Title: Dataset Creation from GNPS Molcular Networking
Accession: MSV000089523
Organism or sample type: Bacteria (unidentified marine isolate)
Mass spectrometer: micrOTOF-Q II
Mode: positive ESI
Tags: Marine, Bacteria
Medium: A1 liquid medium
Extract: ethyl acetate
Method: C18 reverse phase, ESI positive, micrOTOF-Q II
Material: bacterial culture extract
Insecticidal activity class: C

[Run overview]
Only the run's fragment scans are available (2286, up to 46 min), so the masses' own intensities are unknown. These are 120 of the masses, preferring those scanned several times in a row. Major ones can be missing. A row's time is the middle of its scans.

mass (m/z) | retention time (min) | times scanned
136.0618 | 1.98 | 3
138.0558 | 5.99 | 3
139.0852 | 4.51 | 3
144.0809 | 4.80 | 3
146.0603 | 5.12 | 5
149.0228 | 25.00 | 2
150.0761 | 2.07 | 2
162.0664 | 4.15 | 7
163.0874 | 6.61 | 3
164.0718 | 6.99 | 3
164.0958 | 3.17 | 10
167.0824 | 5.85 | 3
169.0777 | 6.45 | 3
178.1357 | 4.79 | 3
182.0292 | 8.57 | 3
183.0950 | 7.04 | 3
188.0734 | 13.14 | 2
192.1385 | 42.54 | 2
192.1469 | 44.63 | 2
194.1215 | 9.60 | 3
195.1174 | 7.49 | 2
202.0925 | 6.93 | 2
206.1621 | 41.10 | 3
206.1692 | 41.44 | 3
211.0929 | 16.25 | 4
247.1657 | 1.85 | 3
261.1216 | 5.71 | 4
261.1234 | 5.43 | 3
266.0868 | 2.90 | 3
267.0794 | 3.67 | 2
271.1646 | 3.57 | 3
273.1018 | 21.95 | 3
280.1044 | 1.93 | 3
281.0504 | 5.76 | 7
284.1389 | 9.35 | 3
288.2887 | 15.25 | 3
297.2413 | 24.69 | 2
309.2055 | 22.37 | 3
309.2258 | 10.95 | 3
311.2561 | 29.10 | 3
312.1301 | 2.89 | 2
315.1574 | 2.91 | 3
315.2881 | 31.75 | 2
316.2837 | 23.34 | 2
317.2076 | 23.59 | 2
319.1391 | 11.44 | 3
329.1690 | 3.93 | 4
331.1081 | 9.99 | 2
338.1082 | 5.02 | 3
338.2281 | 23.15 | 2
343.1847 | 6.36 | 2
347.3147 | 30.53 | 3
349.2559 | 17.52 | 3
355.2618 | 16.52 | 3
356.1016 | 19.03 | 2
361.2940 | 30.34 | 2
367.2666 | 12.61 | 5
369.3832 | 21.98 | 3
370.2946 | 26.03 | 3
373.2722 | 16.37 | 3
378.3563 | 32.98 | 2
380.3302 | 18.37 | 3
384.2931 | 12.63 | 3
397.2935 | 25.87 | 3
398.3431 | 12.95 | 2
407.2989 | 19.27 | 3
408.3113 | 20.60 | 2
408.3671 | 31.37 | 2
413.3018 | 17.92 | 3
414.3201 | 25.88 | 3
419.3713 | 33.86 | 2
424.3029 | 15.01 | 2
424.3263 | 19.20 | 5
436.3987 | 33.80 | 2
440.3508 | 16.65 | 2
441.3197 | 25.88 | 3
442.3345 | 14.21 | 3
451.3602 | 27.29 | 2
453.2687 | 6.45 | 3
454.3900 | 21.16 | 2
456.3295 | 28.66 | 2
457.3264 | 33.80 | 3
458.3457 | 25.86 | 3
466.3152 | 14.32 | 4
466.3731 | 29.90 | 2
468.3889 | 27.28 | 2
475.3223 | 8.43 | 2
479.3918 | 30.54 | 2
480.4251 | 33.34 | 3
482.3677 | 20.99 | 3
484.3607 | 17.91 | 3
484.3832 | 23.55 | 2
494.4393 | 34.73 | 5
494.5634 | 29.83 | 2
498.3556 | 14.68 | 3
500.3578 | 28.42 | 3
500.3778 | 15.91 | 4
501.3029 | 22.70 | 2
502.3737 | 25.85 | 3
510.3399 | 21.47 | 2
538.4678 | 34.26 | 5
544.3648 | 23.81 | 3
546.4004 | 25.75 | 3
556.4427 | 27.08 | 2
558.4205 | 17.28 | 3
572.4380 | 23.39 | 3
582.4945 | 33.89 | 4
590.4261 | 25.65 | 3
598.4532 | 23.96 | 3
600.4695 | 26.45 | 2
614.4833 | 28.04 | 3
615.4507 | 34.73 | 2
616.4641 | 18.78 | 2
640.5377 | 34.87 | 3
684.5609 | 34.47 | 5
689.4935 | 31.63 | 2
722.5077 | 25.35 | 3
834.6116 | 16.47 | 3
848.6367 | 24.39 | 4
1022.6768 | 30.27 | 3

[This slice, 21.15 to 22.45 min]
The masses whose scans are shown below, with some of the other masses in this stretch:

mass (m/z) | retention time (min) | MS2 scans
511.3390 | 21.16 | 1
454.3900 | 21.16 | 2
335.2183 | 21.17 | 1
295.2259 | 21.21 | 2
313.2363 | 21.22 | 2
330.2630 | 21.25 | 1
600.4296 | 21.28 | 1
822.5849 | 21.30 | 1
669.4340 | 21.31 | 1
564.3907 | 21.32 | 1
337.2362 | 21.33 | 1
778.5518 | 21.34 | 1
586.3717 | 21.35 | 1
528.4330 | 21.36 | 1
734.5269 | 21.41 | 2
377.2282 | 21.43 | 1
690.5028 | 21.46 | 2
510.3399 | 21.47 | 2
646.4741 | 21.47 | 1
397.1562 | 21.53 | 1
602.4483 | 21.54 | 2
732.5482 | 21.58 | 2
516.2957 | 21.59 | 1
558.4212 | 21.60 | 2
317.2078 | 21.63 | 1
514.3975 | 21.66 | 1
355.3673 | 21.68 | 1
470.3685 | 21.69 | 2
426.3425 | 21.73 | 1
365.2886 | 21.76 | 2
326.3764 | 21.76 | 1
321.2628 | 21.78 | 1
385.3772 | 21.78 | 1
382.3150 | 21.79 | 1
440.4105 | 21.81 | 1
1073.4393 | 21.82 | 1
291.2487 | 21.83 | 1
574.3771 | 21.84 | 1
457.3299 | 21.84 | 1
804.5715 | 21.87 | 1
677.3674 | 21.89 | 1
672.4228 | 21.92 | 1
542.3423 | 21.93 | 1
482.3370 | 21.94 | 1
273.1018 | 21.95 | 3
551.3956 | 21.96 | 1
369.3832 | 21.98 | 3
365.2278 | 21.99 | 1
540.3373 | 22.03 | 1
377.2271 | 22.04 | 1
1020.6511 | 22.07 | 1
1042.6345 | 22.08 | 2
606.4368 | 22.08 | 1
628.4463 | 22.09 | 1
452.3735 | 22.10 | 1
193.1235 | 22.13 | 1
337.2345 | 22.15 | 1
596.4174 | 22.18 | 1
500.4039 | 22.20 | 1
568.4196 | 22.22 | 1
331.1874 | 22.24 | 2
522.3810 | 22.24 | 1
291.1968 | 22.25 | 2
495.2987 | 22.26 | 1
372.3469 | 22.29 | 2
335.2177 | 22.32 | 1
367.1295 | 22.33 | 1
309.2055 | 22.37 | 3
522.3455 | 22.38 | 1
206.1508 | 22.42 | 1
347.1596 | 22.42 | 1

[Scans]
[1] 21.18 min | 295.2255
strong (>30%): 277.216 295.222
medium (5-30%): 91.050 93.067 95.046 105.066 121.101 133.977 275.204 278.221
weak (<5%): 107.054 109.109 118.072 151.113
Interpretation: C18H31O3+; most likely C18H30O3 as [M+H]+. No structure assigned. Estimated probability 0.91.

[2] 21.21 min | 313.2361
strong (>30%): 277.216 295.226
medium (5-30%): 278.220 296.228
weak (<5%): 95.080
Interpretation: C18H33O4+; most likely C18H32O4 as [M+H]+. No structure assigned. Estimated probability 0.78.

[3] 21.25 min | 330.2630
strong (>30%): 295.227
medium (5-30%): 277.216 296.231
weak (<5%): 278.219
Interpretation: Elutes with scan 2, and together they fit one molecule, C18H32O4, as [M+H]+ there and [M+NH4]+ here. That would make the ion C18H36NO4+.
Chance of each structure for C18H32O4 [M+NH4]+:
- 10,13-dioxooctadecanoic acid, CCCCCC(=O)CCC(=O)CCCCCCCCC(=O)O (0.16)
- CCCCCC1OC1CC1OC1CCCCCCCC(=O)O (0.06)
- none of these (0.78)

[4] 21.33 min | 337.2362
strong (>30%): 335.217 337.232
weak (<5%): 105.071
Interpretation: Ranked ion formulas (unconfirmed): C20H33O4+, score 0.59. If right, neutral C20H32O4, [M+H]+.

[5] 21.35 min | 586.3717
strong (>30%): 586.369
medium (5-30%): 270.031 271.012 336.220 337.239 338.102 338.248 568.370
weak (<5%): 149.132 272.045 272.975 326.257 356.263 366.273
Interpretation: Best ion formula, uncertain: C32H53NNaO7+. This ion alone may not settle the call. Estimated probability 0.78.

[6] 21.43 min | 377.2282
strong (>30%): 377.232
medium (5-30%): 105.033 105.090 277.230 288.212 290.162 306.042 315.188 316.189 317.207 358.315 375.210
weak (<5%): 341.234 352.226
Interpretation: Mass differences fit C2H4O2 to 317.207. Small ions: 105.090 C5H13O2+.

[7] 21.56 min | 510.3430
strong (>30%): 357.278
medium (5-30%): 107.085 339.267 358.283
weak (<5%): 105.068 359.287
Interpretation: No confident match or formula.

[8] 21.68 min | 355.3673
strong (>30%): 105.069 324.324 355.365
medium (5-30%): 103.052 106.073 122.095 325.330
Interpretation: Mass differences fit CH5N to 324.324. C22H47N2O+; most likely C22H46N2O as [M+H]+. No structure assigned. A better scan would help confirm this. Estimated probability 0.92.

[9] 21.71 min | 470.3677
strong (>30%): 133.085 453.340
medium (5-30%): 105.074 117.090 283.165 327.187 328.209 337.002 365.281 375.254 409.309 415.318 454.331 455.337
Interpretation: Mass differences fit NH3 to 453.340. Ranked ion formulas (unconfirmed): C27H52NO3S+, score 0.44.

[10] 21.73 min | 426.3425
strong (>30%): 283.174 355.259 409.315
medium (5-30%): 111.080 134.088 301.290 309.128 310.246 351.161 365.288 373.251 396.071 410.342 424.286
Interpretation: Mass differences fit NH3 to 409.315.

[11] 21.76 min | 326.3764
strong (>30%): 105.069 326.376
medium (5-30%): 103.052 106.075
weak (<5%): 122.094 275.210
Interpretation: Ranked ion formulas (unconfirmed): C22H48N+, score 0.15.

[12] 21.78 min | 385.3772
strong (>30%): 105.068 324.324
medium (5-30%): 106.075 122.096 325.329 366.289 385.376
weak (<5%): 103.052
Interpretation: Best ion formula, uncertain: C23H49N2O2+. A better scan would help confirm this. Estimated probability 0.68.
Chance of each structure for C23H48N2O2 [M+H]+:
- N,N-dimethyl-3-(octadecanoylamino)propan-1-amine oxide, CCCCCCCCCCCCCCCCCC(=O)NCCC[N+](C)(C)[O-] (0.31)
- none of these (0.69)

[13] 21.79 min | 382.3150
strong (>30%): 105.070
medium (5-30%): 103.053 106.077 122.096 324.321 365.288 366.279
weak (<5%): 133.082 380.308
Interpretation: Mass differences fit NH3 to 365.288. Ranked ion formulas (unconfirmed): C23H44NOS+, score 0.27.

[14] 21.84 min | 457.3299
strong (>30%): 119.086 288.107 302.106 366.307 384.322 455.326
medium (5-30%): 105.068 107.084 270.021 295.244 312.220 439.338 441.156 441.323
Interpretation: Best ion formula, uncertain: C29H45O4+. A better scan would help confirm this.

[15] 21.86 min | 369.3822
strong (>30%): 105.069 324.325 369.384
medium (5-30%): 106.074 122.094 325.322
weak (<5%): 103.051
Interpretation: Mass differences fit C2H7N to 324.325. Best ion formula, uncertain: C23H49N2O+. Estimated probability 0.63.
Chance of each structure for C23H48N2O [M+H]+:
- Stearamidopropyl dimethylamine, CCCCCCCCCCCCCCCCCC(=O)NCCCN(C)C (0.41)
- none of these (0.59)

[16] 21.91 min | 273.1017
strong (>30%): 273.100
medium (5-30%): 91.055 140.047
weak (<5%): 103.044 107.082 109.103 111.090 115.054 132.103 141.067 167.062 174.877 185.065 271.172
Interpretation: Best ion formula, uncertain: C18H13N2O+. A better scan would help confirm this.

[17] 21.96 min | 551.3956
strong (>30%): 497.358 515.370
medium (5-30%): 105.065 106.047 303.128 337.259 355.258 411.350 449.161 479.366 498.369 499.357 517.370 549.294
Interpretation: Mass differences fit 2 H2O to 515.370, 3 H2O to 497.358. Best ion formula, uncertain: C32H55O7+. Estimated probability 0.61.

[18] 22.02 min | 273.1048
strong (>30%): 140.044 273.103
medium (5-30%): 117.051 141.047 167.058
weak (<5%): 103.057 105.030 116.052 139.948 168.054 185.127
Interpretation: Best ion formula, uncertain: C18H13N2O+. A better scan would help confirm this.

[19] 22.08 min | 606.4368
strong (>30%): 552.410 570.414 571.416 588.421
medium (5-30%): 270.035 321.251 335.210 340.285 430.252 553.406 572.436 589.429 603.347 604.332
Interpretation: Mass differences fit H2O to 588.421, 2 H2O to 570.414. Best ion formula, uncertain: C35H60NO7+. Estimated probability 0.78.

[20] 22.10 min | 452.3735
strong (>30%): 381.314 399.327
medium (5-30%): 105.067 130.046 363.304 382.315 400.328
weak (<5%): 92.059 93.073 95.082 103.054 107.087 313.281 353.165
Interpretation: Best ion formula, uncertain: C27H50NO4+. Estimated probability 0.66.
Chance of each structure for C27H46O4 [M+NH4]+:
- 7alpha,12alpha,24-trihydroxy-5beta-cholestan-3-one, CC(C)C(O)CCC(C)C1CCC2C3C(O)CC4CC(=O)CCC4(C)C3CC(O)C12C (0.04)
- 5alpha-Cholest-25-ene-3alpha,7alpha,12alpha,26-tetrol, CC(=CO)CCCC(C)C1CCC2C3C(O)CC4CC(O)CCC4(C)C3CC(O)C12C (0.04)
- 3alpha,12alpha,25-Trihydroxy-5beta-cholestan-7-one, CC(CCCC(C)(C)O)C1CCC2C3C(=O)CC4CC(O)CCC4(C)C3CC(O)C12C (0.03)
- none of these (0.89)

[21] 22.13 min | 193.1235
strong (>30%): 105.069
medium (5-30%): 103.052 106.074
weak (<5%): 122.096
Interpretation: C12H17O2+; most likely C12H16O2 as [M+H]+. No structure assigned. Estimated probability 0.89.
Chance of each structure for C12H16O2 [M+H]+:
- Phenethyl butyrate, CCCC(=O)OCCc1ccccc1 (0.41)
- Phenethyl isobutyrate, CC(C)C(=O)OCCc1ccccc1 (0.30)
- none of these (0.29)

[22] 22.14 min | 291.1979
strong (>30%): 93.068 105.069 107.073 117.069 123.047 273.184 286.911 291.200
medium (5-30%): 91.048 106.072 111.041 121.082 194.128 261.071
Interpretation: Mass differences fit H2O to 273.184. Ranked ion formulas (unconfirmed): C15H31O3S+, score 0.30.

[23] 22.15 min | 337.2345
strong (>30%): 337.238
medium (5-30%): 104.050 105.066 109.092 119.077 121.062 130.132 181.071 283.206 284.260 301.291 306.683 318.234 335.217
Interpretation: Small ions: 130.132 C6H16N3+.

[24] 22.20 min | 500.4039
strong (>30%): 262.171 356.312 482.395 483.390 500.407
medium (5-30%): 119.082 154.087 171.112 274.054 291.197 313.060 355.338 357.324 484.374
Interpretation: Mass differences fit H2O to 482.395. Small ions: 154.087 C8H12NO2+.

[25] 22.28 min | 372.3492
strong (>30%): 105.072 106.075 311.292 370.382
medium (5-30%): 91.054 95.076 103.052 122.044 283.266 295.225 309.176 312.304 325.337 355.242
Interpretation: Best ion formula, uncertain: C22H46NO3+. A better scan would help confirm this.

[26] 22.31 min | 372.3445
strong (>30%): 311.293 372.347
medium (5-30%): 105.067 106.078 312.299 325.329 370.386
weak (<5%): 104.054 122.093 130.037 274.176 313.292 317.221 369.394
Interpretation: Best ion formula, uncertain: C22H46NO3+. A better scan would help confirm this. Estimated probability 0.66.
Chance of each structure for C22H45NO3 [M+H]+:
- 2-(2-aminoethoxy)ethyl octadecanoate, CCCCCCCCCCCCCCCCCC(=O)OCCOCCN (0.19)
- N,N-bis(2-hydroxyethyl)octadecanamide, CCCCCCCCCCCCCCCCCC(=O)N(CCO)CCO (0.03)
- none of these (0.78)

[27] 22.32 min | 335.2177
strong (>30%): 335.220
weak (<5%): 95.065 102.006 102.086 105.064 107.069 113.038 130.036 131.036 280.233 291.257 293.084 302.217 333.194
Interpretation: Small ions: 107.069 C4H11O3+, 105.064 C3H9N2O2+.

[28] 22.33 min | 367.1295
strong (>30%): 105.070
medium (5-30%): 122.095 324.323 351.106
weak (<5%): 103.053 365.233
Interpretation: Ranked ion formulas (unconfirmed): C20H19N2O5+, score 0.49.

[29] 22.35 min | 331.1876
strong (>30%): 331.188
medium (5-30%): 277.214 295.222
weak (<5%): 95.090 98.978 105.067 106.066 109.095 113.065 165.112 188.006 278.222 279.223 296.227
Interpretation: Best ion formula, uncertain: C18H28NaO4+. This ion alone may not settle the call.

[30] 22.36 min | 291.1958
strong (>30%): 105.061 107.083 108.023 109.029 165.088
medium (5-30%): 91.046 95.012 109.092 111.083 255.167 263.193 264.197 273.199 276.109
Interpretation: Best ion formula, uncertain: C18H27O3+. This ion alone may not settle the call. Some main peaks are unassigned, so the spectrum may be mixed.

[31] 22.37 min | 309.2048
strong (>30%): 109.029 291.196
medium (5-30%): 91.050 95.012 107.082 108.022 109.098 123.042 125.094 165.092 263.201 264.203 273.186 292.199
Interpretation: Best ion formula, uncertain: C18H29O4+. Estimated probability 0.59.

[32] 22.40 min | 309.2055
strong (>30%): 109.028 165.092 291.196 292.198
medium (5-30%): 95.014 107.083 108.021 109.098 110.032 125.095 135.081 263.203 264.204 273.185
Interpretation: Mass differences fit 2 H2O to 273.185. Best ion formula, uncertain: C18H29O4+. Estimated probability 0.83.

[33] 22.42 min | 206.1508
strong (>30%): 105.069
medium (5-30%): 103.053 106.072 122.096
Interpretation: Ranked ion formulas (unconfirmed): C8H20N3O3+, score 0.36.

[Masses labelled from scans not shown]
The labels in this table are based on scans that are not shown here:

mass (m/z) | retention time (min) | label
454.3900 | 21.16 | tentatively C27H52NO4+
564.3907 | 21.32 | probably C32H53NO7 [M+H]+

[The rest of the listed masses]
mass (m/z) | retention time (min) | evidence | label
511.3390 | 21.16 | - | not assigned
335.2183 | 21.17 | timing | probably [M+Na]+ of the molecule that gives 313.2363 (C18H32O4)
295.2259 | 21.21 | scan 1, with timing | probably [M+H-H2O]+ of the molecule that gives 313.2363 (C18H32O4)
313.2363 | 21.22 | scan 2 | probably C18H32O4 [M+H]+
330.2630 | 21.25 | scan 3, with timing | probably [M+NH4]+ of the molecule that gives 313.2363 (C18H32O4)
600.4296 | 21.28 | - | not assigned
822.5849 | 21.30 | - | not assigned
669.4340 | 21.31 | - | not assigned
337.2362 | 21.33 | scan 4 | not assigned
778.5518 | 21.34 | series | likely a PEG-type polymer or detergent, one of a series with steps of C2H4O
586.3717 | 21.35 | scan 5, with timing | probably [M+Na]+ of the molecule that gives 564.3907 (C32H53NO7)
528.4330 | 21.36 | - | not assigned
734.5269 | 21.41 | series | likely a PEG-type polymer or detergent, one of a series with steps of C2H4O
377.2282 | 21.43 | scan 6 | not assigned
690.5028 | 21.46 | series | likely a PEG-type polymer or detergent, one of a series with steps of C2H4O
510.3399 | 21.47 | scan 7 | not assigned
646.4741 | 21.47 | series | likely a PEG-type polymer or detergent, one of a series with steps of C2H4O
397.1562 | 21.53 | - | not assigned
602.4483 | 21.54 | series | likely a PEG-type polymer or detergent, one of a series with steps of C2H4O
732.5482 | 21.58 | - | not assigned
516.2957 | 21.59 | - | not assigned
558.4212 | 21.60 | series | likely a PEG-type polymer or detergent, one of a series with steps of C2H4O
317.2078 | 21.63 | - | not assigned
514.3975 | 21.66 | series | likely a PEG-type polymer or detergent, one of a series with steps of C2H4O
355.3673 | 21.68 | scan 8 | probably C22H46N2O [M+H]+
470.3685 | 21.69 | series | likely a PEG-type polymer or detergent, one of a series with steps of C2H4O
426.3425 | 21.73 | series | likely a PEG-type polymer or detergent, one of a series with steps of C2H4O
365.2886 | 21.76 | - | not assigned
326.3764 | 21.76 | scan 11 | not assigned
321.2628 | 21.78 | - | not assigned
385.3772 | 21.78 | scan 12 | tentatively C23H49N2O2+
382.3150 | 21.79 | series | likely a PEG-type polymer or detergent, one of a series with steps of C2H4O
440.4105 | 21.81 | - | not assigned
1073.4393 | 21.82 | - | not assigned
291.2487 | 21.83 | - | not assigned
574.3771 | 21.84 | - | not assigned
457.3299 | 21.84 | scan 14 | tentatively C29H45O4+
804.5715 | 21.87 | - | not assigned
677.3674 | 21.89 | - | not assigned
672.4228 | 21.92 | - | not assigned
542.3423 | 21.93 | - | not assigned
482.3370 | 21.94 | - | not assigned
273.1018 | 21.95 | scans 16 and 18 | tentatively C18H13N2O+
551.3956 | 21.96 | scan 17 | tentatively C32H55O7+
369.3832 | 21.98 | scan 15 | tentatively C23H49N2O+
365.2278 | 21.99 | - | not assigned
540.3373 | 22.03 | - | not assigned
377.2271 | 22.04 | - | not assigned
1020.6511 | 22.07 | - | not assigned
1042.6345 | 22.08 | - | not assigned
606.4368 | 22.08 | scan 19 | tentatively C35H60NO7+
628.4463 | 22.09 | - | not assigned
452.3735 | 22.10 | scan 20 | tentatively C27H50NO4+
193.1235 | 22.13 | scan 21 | probably C12H16O2 [M+H]+
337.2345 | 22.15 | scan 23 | not assigned
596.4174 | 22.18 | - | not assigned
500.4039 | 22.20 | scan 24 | not assigned
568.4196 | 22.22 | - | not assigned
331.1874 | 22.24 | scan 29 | tentatively C18H28NaO4+
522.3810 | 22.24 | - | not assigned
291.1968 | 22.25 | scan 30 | tentatively C18H27O3+ (the spectrum may be mixed)
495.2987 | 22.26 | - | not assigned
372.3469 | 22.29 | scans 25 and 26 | tentatively C22H46NO3+
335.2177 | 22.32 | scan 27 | not assigned
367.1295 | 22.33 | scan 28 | not assigned
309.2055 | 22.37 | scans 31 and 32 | tentatively C18H29O4+
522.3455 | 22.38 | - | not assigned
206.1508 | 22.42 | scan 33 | not assigned
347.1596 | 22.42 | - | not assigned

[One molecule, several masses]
- At 21.22 min, 4 masses probably come from one molecule, C18H32O4: 313.2363 [M+H]+, 335.2183 [M+Na]+, 330.2630 [M+NH4]+ and 295.2259 [M+H-H2O]+.
- At 21.32 min, 2 masses probably come from one molecule, C32H53NO7: 564.3907 [M+H]+ and 586.3717 [M+Na]+.